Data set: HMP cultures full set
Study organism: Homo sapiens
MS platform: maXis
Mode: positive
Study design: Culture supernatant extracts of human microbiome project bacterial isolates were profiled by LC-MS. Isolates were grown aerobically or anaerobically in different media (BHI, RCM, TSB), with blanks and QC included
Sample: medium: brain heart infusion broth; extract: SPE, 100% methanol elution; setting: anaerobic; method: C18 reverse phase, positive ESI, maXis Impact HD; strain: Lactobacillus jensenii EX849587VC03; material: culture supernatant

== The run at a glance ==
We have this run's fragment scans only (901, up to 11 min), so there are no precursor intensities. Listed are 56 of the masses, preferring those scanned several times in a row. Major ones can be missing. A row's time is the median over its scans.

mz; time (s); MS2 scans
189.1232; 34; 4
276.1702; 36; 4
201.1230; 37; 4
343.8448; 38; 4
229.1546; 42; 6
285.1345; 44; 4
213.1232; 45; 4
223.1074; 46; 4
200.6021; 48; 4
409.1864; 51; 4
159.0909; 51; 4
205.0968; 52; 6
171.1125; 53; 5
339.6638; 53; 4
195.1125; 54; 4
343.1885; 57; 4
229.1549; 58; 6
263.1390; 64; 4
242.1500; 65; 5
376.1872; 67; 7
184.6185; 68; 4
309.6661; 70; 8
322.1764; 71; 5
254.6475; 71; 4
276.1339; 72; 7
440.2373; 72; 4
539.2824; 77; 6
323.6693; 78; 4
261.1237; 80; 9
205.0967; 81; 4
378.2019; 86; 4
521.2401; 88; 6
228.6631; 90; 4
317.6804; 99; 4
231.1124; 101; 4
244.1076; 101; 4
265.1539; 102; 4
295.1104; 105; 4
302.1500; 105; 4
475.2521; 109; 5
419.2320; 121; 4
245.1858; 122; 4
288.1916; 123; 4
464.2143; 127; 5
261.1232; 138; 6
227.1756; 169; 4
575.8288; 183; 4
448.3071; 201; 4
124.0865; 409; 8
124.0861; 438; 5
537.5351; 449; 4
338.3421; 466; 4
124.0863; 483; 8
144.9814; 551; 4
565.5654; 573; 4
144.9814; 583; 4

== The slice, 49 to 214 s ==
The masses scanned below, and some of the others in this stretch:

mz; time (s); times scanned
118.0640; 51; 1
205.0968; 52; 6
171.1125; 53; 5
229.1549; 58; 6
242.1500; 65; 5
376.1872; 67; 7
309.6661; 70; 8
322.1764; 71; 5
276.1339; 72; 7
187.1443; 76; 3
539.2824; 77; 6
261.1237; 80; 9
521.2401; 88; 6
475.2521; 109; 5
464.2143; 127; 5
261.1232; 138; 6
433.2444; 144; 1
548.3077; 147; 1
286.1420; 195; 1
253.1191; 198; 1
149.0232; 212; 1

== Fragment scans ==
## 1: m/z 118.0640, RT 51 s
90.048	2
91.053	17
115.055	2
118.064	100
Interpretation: Ion formula C8H8N+; adduct and structure open. Estimated probability 0.99.
Peaks: m/z 91.053 C7H7+ | m/z 118.064 C8H8N+ precursor

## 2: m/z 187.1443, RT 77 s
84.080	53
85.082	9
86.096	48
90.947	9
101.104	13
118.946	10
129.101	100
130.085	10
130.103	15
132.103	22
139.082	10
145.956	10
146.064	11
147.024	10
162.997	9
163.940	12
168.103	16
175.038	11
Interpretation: Likely formula C9H18N2O2 ([M+H]+, ion C9H19N2O2+). Estimated probability 0.93. Likely class: Carboxylic acids and derivatives.
Peaks: m/z 84.080 C5H10N+ | m/z 86.096 C5H12N+ | m/z 129.101 C6H13N2O+ | m/z 130.085 C6H12NO2+ | m/z 132.103 C6H14NO2+

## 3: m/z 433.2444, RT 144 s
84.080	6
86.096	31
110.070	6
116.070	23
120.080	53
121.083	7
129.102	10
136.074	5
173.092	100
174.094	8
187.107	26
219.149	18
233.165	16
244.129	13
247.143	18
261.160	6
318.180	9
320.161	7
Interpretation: Likely formula C22H32N4O5 ([M+H]+, ion C22H33N4O5+). Estimated probability 0.93.
Peaks: m/z 84.080 C5H10N+ | m/z 86.096 C5H12N+ | m/z 110.070 C5H8N3+ | m/z 116.070 C5H10NO2+ | m/z 129.102 C6H13N2O+ | m/z 173.092 C7H13N2O3+ | m/z 187.107 C8H15N2O3+ | m/z 219.149 C13H19N2O+ | m/z 233.165 C14H21N2O+ | m/z 244.129 C10H18N3O4+ | m/z 247.143 C14H19N2O2+ | m/z 261.160 C15H21N2O2+ | m/z 318.180 C17H24N3O3+

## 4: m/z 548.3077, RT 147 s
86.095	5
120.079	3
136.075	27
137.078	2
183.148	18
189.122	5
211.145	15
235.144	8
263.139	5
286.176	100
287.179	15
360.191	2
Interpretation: Ion formula C27H42N5O7+; adduct and structure open. Estimated probability 0.99. Likely class: Polypeptides.
Peaks: m/z 86.095 C5H12N+ | m/z 136.075 C8H10NO+ | m/z 183.148 C10H19N2O+ | m/z 211.145 C11H19N2O2+ | m/z 235.144 C13H19N2O2+ | m/z 263.139 C14H19N2O3+ | m/z 286.176 C13H24N3O4+

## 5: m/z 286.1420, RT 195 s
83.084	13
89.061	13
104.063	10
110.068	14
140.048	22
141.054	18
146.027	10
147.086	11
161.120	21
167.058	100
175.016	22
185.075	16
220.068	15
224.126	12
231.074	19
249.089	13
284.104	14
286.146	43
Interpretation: Likely formula C15H21NO3 ([M+Na]+, ion C15H21NNaO3+). Estimated probability 0.90. Likely class: Carboxylic acids and derivatives. Another ion of the same compound would help confirm this.
Peaks: m/z 83.084 C6H11+ | m/z 140.048 C8H7NNa+ | m/z 141.054 C7H9O3+ | m/z 161.120 C11H15N+• | m/z 167.058 C8H9NO3+•

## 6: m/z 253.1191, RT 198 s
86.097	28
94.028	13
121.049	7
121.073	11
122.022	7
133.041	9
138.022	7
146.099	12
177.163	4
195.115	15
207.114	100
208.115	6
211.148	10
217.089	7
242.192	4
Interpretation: Likely formula C12H16N2O4 ([M+H]+, ion C12H17N2O4+). Estimated probability 0.94. Likely class: Carboxylic acids and derivatives.
Peaks: m/z 86.097 C5H12N+ | m/z 94.028 C5H4NO+ | m/z 121.049 C4H9O4+ | m/z 207.114 C11H15N2O2+
Chance of each structure for C12H16N2O4 [M+H]+: CC(C)CC(NC(=O)c1ncccc1O)C(=O)O (in silico), p=9% | CC(C)CC(NC(=O)c1cccc(=O)[nH]1)C(=O)O, p=5% | none of these, p=86%

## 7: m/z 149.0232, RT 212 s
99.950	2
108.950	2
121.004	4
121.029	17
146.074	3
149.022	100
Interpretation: Ion formula C8H5O3+; adduct and structure open. Estimated probability 0.97.
Peaks: m/z 121.029 C7H5O2+ | m/z 149.022 C8H5O3+ precursor

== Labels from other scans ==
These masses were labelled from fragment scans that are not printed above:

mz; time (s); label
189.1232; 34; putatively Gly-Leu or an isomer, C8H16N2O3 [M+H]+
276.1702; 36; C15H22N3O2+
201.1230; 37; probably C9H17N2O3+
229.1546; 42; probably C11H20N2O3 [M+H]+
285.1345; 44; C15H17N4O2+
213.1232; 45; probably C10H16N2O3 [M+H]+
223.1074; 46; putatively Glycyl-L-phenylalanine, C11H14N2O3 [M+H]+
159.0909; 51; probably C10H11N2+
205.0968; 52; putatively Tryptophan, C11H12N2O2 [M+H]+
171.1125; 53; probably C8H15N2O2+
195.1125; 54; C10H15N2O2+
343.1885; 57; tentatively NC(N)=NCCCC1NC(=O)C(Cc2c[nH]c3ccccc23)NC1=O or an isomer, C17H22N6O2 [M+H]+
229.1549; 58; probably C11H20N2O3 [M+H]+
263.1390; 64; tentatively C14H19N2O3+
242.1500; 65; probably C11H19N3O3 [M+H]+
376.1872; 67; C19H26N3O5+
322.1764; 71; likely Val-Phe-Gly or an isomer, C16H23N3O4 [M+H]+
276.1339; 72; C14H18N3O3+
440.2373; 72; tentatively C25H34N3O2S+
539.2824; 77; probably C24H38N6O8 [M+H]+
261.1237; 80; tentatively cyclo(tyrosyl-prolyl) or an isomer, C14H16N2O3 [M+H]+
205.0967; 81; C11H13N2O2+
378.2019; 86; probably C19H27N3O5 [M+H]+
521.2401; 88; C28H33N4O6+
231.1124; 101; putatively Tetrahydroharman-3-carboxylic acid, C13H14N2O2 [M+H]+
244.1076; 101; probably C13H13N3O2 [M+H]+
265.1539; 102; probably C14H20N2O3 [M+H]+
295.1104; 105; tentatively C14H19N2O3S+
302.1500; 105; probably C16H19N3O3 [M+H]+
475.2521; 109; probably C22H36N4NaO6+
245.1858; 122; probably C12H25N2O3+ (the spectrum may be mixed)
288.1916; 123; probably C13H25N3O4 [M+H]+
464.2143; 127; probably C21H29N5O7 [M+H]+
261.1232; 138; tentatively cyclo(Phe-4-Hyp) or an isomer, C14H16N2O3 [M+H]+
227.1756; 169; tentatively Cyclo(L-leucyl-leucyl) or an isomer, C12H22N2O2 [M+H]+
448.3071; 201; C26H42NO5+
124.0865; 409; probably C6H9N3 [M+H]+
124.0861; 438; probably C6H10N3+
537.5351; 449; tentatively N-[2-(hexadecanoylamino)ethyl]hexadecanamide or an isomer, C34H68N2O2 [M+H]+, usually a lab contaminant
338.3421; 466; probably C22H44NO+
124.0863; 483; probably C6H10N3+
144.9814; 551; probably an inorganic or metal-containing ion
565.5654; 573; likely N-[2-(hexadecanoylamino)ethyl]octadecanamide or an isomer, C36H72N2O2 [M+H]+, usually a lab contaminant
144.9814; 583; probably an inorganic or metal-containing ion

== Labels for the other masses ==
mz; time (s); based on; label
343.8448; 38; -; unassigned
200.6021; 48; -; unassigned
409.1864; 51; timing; probably [2M+H]+ of the molecule that gives 205.0968 (putatively Tryptophan)
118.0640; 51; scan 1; C8H8N+
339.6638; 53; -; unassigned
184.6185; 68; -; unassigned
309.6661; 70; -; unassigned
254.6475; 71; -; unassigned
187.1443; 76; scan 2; probably C9H18N2O2 [M+H]+
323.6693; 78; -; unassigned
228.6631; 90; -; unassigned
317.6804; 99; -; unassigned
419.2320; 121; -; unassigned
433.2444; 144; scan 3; probably C22H32N4O5 [M+H]+
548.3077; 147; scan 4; C27H42N5O7+
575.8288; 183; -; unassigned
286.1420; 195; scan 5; probably C15H21NO3 [M+Na]+
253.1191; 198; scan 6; probably C12H16N2O4 [M+H]+
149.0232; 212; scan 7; C8H5O3+

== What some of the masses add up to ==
- At 52 s, 2 masses probably come from one molecule, putatively Tryptophan (C11H12N2O2): 205.0968 [M+H]+ and 409.1864 [2M+H]+.